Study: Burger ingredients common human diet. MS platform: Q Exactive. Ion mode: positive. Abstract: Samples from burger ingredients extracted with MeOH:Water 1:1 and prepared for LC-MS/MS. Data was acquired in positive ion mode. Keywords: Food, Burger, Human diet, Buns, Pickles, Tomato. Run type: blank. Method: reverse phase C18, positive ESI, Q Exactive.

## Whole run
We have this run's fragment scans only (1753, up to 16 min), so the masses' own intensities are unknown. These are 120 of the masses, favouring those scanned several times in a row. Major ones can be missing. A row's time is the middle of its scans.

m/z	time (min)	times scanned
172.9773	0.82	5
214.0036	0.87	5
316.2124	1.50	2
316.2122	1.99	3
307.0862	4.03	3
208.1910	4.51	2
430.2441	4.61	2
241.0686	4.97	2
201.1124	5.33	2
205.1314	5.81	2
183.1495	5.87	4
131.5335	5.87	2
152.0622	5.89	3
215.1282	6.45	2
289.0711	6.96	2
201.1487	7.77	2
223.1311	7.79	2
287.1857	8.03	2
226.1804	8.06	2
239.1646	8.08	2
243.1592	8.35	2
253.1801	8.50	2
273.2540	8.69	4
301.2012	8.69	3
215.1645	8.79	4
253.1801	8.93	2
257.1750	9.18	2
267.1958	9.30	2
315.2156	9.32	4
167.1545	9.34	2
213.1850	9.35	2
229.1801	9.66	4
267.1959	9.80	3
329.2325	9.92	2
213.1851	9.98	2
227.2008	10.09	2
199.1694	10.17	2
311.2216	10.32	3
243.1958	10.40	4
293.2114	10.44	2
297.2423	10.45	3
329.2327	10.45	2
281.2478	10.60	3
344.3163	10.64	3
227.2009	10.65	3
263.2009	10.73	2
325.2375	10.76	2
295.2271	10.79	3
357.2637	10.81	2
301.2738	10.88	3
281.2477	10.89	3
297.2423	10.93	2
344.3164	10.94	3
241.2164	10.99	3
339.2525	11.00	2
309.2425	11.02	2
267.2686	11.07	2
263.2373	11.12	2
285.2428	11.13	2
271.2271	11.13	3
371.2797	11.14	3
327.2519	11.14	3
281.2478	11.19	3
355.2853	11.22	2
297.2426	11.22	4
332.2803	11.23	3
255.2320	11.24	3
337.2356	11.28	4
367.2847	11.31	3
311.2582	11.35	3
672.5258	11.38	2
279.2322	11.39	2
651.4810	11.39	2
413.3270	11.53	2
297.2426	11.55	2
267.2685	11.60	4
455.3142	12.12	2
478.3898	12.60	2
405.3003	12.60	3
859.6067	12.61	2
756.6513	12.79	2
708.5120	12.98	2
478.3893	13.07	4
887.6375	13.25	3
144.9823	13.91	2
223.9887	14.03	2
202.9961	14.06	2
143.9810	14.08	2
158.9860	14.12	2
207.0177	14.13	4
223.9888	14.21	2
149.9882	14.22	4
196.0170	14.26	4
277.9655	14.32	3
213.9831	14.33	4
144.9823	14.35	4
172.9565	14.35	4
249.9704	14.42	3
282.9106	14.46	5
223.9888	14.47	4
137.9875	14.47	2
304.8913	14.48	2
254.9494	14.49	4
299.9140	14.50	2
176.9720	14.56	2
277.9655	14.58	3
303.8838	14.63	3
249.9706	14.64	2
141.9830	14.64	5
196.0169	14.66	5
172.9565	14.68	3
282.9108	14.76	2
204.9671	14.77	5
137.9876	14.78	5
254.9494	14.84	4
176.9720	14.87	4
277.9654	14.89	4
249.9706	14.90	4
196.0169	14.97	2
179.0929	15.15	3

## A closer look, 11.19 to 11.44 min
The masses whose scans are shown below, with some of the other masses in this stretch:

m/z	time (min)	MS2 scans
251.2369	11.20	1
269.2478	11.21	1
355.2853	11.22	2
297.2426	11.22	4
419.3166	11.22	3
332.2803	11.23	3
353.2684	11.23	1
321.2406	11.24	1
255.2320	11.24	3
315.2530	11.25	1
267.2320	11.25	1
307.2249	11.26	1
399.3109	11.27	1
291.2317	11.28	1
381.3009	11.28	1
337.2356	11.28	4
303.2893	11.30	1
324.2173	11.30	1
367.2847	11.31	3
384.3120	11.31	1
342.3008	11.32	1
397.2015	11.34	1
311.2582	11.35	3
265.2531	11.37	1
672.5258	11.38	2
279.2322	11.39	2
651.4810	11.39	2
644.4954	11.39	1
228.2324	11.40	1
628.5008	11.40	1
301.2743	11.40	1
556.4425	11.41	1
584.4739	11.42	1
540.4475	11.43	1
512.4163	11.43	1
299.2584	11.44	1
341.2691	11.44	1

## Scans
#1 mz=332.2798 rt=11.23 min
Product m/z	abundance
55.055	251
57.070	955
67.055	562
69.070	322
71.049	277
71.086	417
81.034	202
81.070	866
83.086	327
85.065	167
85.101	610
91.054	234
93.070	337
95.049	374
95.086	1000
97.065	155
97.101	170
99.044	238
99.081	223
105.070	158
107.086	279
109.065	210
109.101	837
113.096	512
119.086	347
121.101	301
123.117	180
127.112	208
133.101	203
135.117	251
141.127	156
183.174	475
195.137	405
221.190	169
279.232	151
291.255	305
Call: The ion is C18H38NO4+. (p = 0.97).
Annotated peaks: 55.055 C4H7+ | 57.070 C4H9+ | 67.055 C5H7+ | 69.070 C5H9+ | 71.049 C4H7O+ | 71.086 C5H11+ | 81.034 C5H5O+ | 81.070 C6H9+ | 83.086 C6H11+ | 85.065 C5H9O+ | 85.101 C6H13+ | 91.054 C7H7+ | 93.070 C7H9+ | 95.049 C6H7O+ | 95.086 C7H11+ | 97.065 C6H9O+ | 97.101 C7H13+ | 99.044 C5H7O2+ | 99.081 C6H11O+ | 105.070 C8H9+ | 107.086 C8H11+ | 109.065 C7H9O+ | 109.101 C8H13+ | 113.096 C7H13O+ | 119.086 C9H11+ | 123.117 C9H15+ | 127.112 C8H15O+ | 133.101 C10H13+ | 135.117 C10H15+ | 141.127 C9H17O+ | 183.174 C12H23O+ | 221.190 C15H25O+ | 279.232 C18H31O2+ loss of 2 H2O + NH3

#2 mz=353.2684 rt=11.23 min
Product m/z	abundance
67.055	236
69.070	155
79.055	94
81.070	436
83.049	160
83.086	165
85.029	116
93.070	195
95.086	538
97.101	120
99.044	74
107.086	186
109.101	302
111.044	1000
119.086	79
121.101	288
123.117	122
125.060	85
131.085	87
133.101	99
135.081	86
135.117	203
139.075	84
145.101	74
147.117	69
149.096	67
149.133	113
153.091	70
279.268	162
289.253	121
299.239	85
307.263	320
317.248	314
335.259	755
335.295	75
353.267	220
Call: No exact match. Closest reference: Isomuronic acid, CC(=O)CCCCCCCCCCCCCC1OC(=O)C(C)=C1C(=O)O ([M+H]+ 367.2479), shifted by -13.9793 (+H2 -O). Formula C21H36O4, [M+H]+. The scaffold is a hypothesis.
Annotated peaks: 67.055 C5H7+ | 69.070 C5H9+ | 79.055 C6H7+ | 81.070 C6H9+ | 83.086 C6H11+ | 93.070 C7H9+ | 95.086 C7H11+ | 97.101 C7H13+ | 107.086 C8H11+ | 109.101 C8H13+ | 119.086 C9H11+ | 123.117 C9H15+ | 131.085 C10H11+ | 133.101 C10H13+ | 135.081 C9H11O+ | 135.117 C10H15+ | 145.101 C11H13+ | 147.117 C11H15+ | 149.096 C10H13O+ | 149.133 C11H17+ | 289.253 C20H33O+ loss of CH2O2 + H2O | 307.263 C20H35O2+ loss of CH2O2 | 317.248 C21H33O2+ loss of 2 H2O | 335.259 C21H35O3+ loss of H2O | 353.267 precursor

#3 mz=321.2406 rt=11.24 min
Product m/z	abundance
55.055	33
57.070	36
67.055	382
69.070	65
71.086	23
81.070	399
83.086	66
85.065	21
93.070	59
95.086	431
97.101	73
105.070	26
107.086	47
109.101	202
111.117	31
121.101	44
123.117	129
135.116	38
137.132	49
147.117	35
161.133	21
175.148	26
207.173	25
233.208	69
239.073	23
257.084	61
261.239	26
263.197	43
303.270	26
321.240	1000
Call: Likely formula C18H34O3 ([M+Na]+, ion C18H34NaO3+). (p = 0.76). Class: Fatty Acyls. This ion alone may not settle the call.
Annotated peaks: 55.055 C4H7+ | 57.070 C4H9+ | 67.055 C5H7+ | 69.070 C5H9+ | 71.086 C5H11+ | 81.070 C6H9+ | 83.086 C6H11+ | 85.065 C5H9O+ | 93.070 C7H9+ | 95.086 C7H11+ | 97.101 C7H13+ | 105.070 C8H9+ | 107.086 C8H11+ | 109.101 C8H13+ | 111.117 C8H15+ | 123.117 C9H15+ | 135.116 C10H15+ | 137.132 C10H17+ | 147.117 C11H15+ | 161.133 C12H17+ | 175.148 C13H19+ | 321.240 precursor

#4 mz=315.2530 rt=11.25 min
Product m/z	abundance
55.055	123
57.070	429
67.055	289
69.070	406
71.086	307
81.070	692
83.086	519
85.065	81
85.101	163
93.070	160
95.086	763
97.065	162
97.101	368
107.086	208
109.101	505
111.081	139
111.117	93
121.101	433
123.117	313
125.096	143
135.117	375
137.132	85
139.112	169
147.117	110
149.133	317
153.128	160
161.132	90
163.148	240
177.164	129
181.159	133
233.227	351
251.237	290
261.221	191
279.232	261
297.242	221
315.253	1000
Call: [M+H]+ of C18H34O4; a weak lead is Octadecanedioic acid, O=C(O)CCCCCCCCCCCCCCCCC(=O)O or something close to it. (p = 0.60).
Annotated peaks: 55.055 C4H7+ | 57.070 C4H9+ | 67.055 C5H7+ | 69.070 C5H9+ | 71.086 C5H11+ | 81.070 C6H9+ | 83.086 C6H11+ | 85.065 C5H9O+ | 85.101 C6H13+ | 93.070 C7H9+ | 95.086 C7H11+ | 97.065 C6H9O+ | 97.101 C7H13+ | 107.086 C8H11+ | 109.101 C8H13+ | 111.081 C7H11O+ | 111.117 C8H15+ | 123.117 C9H15+ | 125.096 C8H13O+ | 135.117 C10H15+ | 137.132 C10H17+ | 139.112 C9H15O+ | 147.117 C11H15+ | 149.133 C11H17+ | 153.128 C10H17O+ | 161.132 C12H17+ | 163.148 C12H19+ | 181.159 C12H21O+ | 233.227 C17H29+ | 251.237 C17H31O+ loss of CH2O2 + H2O | 279.232 C18H31O2+ loss of 2 H2O | 297.242 C18H33O3+ loss of H2O | 315.253 precursor

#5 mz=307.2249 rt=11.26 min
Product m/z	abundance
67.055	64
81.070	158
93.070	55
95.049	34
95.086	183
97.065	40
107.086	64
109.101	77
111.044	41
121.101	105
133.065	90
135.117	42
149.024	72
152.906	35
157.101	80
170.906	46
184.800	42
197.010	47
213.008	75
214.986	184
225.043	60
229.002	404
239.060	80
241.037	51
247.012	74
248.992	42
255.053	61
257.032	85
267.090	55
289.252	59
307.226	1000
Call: The ion is C17H32NaO3+. This ion alone may not settle the call.

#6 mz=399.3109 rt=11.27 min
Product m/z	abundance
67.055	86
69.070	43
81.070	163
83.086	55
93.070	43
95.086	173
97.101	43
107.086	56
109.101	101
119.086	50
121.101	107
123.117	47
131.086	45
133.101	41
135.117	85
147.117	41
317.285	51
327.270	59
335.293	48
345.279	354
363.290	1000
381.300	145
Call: Likely formula C23H42O5 ([M+H]+, ion C23H43O5+). (p = 0.80).
Annotated peaks: 67.055 C5H7+ | 69.070 C5H9+ | 81.070 C6H9+ | 83.086 C6H11+ | 93.070 C7H9+ | 95.086 C7H11+ | 97.101 C7H13+ | 107.086 C8H11+ | 109.101 C8H13+ | 119.086 C9H11+ | 123.117 C9H15+ | 131.086 C10H11+ | 133.101 C10H13+ | 135.117 C10H15+ | 147.117 C11H15+ | 317.285 C22H37O+ | 345.279 C23H37O2+ loss of 3 H2O | 363.290 C23H39O3+ loss of 2 H2O | 381.300 C23H41O4+ loss of H2O

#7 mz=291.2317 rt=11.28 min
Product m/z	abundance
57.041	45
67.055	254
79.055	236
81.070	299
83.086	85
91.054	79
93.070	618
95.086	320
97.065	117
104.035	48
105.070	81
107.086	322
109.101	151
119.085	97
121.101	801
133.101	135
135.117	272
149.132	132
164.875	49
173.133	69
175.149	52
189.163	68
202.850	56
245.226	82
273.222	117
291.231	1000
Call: The ion is C19H31O2+. (p = 1.00). Class: Fatty Acyls.
Annotated peaks: 67.055 C5H7+ | 79.055 C6H7+ | 81.070 C6H9+ | 83.086 C6H11+ | 91.054 C7H7+ | 93.070 C7H9+ | 95.086 C7H11+ | 97.065 C6H9O+ | 105.070 C8H9+ | 107.086 C8H11+ | 109.101 C8H13+ | 119.085 C9H11+ | 133.101 C10H13+ | 135.117 C10H15+ | 149.132 C11H17+ | 173.133 C13H17+ | 175.149 C13H19+ | 189.163 C14H21+ | 245.226 C18H29+ loss of CH2O2 | 273.222 C19H29O+ loss of H2O | 291.231 precursor

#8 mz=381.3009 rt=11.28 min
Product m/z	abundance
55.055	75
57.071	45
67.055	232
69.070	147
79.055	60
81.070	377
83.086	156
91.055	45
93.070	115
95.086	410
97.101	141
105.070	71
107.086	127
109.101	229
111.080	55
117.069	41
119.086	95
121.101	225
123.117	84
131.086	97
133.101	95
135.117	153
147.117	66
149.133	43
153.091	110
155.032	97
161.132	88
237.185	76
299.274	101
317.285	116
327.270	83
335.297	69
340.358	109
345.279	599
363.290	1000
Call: Comes out with scan 6, and together they fit one molecule, C23H42O5, as [M+H]+ there and [M+H-H2O]+ here. The ion is then C23H41O4+.
Annotated peaks: 55.055 C4H7+ | 57.071 C4H9+ | 67.055 C5H7+ | 69.070 C5H9+ | 79.055 C6H7+ | 81.070 C6H9+ | 83.086 C6H11+ | 91.055 C7H7+ | 93.070 C7H9+ | 95.086 C7H11+ | 97.101 C7H13+ | 105.070 C8H9+ | 107.086 C8H11+ | 109.101 C8H13+ | 119.086 C9H11+ | 123.117 C9H15+ | 133.101 C10H13+ | 135.117 C10H15+ | 147.117 C11H15+ | 149.133 C11H17+ | 161.132 C12H17+ | 299.274 C22H35+ | 317.285 C22H37O+ loss of CH2O2 + H2O | 327.270 C23H35O+ loss of 3 H2O | 345.279 C23H37O2+ loss of 2 H2O | 363.290 C23H39O3+ loss of H2O

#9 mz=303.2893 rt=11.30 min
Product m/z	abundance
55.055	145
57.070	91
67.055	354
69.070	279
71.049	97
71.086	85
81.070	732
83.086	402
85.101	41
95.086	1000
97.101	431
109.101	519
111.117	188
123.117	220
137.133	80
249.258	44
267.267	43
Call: Likely formula C18H38O3 ([M+H]+, ion C18H39O3+). (p = 0.98). Class: Fatty Acyls.
Annotated peaks: 55.055 C4H7+ | 57.070 C4H9+ | 67.055 C5H7+ | 69.070 C5H9+ | 71.049 C4H7O+ | 71.086 C5H11+ | 81.070 C6H9+ | 83.086 C6H11+ | 85.101 C6H13+ | 95.086 C7H11+ | 97.101 C7H13+ | 109.101 C8H13+ | 111.117 C8H15+ | 123.117 C9H15+ | 137.133 C10H17+ | 249.258 C18H33+ loss of 3 H2O
Structure candidates for C18H38O3 [M+H]+, most likely first: octadecane-1,4,18-triol, OCCCCCCCCCCCCCCC(O)CCCO 8% | octadecane-1,9,18-triol, OCCCCCCCCCC(O)CCCCCCCCO 3% | none of these 89%

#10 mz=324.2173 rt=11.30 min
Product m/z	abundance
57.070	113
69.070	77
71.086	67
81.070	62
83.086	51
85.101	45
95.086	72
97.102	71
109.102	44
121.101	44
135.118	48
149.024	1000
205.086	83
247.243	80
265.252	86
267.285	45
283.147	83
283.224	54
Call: Likely formula C18H26O4 ([M+NH4]+, ion C18H30NO4+). (p = 0.94). Class: Benzene and substituted derivatives.
Annotated peaks: 57.070 C4H9+ | 69.070 C5H9+ | 71.086 C5H11+ | 81.070 C6H9+ | 83.086 C6H11+ | 85.101 C6H13+ | 95.086 C7H11+ | 97.102 C7H13+ | 109.102 C8H13+ | 135.118 C10H15+ | 149.024 C8H5O3+
Structure candidates for C18H26O4 [M+NH4]+, most likely first: 1-O-butyl 2-O-hexyl benzene-1,2-dicarboxylate, CCCCCCOC(=O)c1ccccc1C(=O)OCCCC 11% | Dipentyl phthalate, CCCCCOC(=O)c1ccccc1C(=O)OCCCCC 3% | none of these 86%

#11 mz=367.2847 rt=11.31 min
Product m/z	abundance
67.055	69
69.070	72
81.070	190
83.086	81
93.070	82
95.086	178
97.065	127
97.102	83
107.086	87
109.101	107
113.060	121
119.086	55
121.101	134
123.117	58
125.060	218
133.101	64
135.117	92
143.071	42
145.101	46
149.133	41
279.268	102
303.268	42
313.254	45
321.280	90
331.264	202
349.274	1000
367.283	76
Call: The ion is C22H39O4+. (p = 0.98).
Annotated peaks: 67.055 C5H7+ | 69.070 C5H9+ | 81.070 C6H9+ | 83.086 C6H11+ | 93.070 C7H9+ | 95.086 C7H11+ | 97.065 C6H9O+ | 97.102 C7H13+ | 107.086 C8H11+ | 109.101 C8H13+ | 113.060 C6H9O2+ | 119.086 C9H11+ | 123.117 C9H15+ | 125.060 C7H9O2+ | 133.101 C10H13+ | 135.117 C10H15+ | 143.071 C7H11O3+ | 145.101 C11H13+ | 149.133 C11H17+ | 279.268 C19H35O+ loss of C3H4O3 | 303.268 C21H35O+ loss of CH2O2 + H2O | 313.254 C22H33O+ loss of 3 H2O | 321.280 C21H37O2+ loss of CH2O2 | 331.264 C22H35O2+ loss of 2 H2O | 349.274 C22H37O3+ loss of H2O | 367.283 precursor

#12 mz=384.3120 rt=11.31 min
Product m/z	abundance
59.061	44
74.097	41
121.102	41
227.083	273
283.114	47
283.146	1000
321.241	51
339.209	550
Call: Best ion formula, uncertain: C22H42NO4+. This ion alone may not settle the call. Much of the strong signal is not assigned to this ion.

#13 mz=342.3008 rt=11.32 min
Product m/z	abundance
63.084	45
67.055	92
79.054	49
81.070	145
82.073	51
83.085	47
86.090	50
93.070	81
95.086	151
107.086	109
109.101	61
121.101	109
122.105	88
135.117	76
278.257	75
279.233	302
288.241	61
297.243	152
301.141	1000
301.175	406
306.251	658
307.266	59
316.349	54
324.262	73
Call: Best ion formula, uncertain: C20H40NO3+. Much of the strong signal is not assigned to this ion.

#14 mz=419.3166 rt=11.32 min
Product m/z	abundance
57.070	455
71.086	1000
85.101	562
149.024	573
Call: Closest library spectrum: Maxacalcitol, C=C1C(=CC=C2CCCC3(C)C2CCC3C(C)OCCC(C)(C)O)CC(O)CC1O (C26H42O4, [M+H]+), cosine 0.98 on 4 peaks; too weak to name it. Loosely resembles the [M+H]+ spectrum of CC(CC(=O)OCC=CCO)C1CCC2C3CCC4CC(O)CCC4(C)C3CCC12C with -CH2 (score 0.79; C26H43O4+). Ranked ion formulas (unconfirmed): C26H43O4+, score 0.83. Assuming C26H43O4+: assigned ions: 149.024 C8H5O3+, 85.101 C6H13+, 71.086 C5H11+, 57.070 C4H9+.

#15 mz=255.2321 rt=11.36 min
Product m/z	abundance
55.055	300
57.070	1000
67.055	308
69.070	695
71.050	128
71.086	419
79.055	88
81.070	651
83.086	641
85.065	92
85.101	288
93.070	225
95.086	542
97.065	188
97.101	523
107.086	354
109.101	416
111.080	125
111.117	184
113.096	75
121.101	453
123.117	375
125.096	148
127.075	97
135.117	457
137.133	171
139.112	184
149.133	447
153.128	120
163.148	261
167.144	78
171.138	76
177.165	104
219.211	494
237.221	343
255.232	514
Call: The ion is C16H31O2+. (p = 1.00). Class: Fatty Acyls.
Annotated peaks: 55.055 C4H7+ | 57.070 C4H9+ | 67.055 C5H7+ | 69.070 C5H9+ | 71.050 C4H7O+ | 71.086 C5H11+ | 79.055 C6H7+ | 81.070 C6H9+ | 83.086 C6H11+ | 85.065 C5H9O+ | 85.101 C6H13+ | 93.070 C7H9+ | 95.086 C7H11+ | 97.065 C6H9O+ | 97.101 C7H13+ | 107.086 C8H11+ | 109.101 C8H13+ | 111.080 C7H11O+ | 111.117 C8H15+ | 113.096 C7H13O+ | 123.117 C9H15+ | 125.096 C8H13O+ | 127.075 C7H11O2+ | 135.117 C10H15+ | 137.133 C10H17+ | 139.112 C9H15O+ | 153.128 C10H17O+ | 167.144 C11H19O+ loss of C5H12O | 171.138 C10H19O2+ loss of C6H12 | 177.165 C13H21+ | 219.211 C16H27+ loss of 2 H2O | 237.221 C16H29O+ loss of H2O | 255.232 precursor

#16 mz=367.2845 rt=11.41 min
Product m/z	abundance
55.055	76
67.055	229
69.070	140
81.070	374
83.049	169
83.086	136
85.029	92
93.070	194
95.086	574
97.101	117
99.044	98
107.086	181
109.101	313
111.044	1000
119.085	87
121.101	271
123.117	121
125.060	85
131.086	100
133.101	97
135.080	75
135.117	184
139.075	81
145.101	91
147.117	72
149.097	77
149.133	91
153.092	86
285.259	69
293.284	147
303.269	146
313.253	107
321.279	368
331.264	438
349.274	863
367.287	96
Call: The ion is C22H39O4+. (p = 0.99).
Annotated peaks: 55.055 C4H7+ | 67.055 C5H7+ | 69.070 C5H9+ | 81.070 C6H9+ | 83.049 C5H7O+ | 83.086 C6H11+ | 85.029 C4H5O2+ | 93.070 C7H9+ | 95.086 C7H11+ | 97.101 C7H13+ | 99.044 C5H7O2+ | 107.086 C8H11+ | 109.101 C8H13+ | 111.044 C6H7O2+ | 119.085 C9H11+ | 123.117 C9H15+ | 125.060 C7H9O2+ | 131.086 C10H11+ | 133.101 C10H13+ | 135.080 C9H11O+ | 135.117 C10H15+ | 139.075 C8H11O2+ | 145.101 C11H13+ | 147.117 C11H15+ | 149.097 C10H13O+ | 149.133 C11H17+ | 153.092 C9H13O2+ | 285.259 C21H33+ | 293.284 C20H37O+ loss of C2H2O3 | 303.269 C21H35O+ loss of CH2O2 + H2O | 313.253 C22H33O+ loss of 3 H2O | 321.279 C21H37O2+ loss of CH2O2 | 331.264 C22H35O2+ loss of 2 H2O | 349.274 C22H37O3+ loss of H2O | 367.287 precursor

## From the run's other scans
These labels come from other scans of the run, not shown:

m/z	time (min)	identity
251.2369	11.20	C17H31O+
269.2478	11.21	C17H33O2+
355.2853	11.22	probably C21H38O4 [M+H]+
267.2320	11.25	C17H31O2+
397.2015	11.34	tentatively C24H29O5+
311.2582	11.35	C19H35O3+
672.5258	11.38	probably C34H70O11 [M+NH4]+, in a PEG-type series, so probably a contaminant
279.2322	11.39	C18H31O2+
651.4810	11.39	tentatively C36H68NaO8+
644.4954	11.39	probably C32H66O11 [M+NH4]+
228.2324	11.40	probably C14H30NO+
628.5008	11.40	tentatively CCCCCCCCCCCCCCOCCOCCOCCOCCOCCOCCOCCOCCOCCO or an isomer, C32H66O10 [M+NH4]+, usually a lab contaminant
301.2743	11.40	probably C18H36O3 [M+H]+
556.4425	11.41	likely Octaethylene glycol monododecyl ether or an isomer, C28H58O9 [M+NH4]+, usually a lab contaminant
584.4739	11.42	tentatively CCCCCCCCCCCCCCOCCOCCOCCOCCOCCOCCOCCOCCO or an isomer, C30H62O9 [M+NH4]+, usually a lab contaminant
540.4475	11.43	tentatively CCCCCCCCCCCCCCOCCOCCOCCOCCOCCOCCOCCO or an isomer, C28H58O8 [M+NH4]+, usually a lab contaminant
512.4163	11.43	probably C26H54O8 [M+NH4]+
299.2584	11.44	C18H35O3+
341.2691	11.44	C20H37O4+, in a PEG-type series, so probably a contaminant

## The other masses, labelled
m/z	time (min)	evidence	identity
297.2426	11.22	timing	probably [M+H-H2O]+ of the molecule that gives 315.2530 (tentatively Octadecanedioic acid or an isomer)
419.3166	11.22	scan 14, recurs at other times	unassigned (perhaps background, or a peak's tail)
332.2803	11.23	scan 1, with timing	probably [M+NH4]+ of the molecule that gives 315.2530 (tentatively Octadecanedioic acid or an isomer)
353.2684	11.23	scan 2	probably C21H36O4 [M+H]+
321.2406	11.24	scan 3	probably C18H34O3 [M+Na]+
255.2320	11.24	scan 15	C16H31O2+
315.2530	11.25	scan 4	tentatively Octadecanedioic acid or an isomer, C18H34O4 [M+H]+
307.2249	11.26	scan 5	probably C17H32NaO3+
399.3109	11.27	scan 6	probably C23H42O5 [M+H]+
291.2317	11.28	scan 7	C19H31O2+
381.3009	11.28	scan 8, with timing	probably [M+H-H2O]+ of the molecule that gives 399.3109 (C23H42O5)
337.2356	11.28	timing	probably [M+Na]+ of the molecule that gives 315.2530 (tentatively Octadecanedioic acid or an isomer)
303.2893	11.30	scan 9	probably C18H38O3 [M+H]+
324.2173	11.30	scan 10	probably C18H26O4 [M+NH4]+
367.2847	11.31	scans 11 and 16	C22H39O4+
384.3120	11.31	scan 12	tentatively C22H42NO4+ (the spectrum may be mixed)
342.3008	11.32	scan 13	tentatively C20H40NO3+ (the spectrum may be mixed)
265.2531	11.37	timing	probably [M+H-2H2O]+ of the molecule that gives 301.2743 (C18H36O3)

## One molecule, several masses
- At 11.25 min, 4 masses probably come from one molecule, tentatively Octadecanedioic acid or an isomer (C18H34O4): 315.2530 [M+H]+, 337.2356 [M+Na]+, 332.2803 [M+NH4]+ and 297.2426 [M+H-H2O]+.
- At 11.27 min, 2 masses probably come from one molecule, C23H42O5: 399.3109 [M+H]+ and 381.3009 [M+H-H2O]+.
- At 11.40 min, 2 masses probably come from one molecule, C18H36O3: 301.2743 [M+H]+ and 265.2531 [M+H-2H2O]+.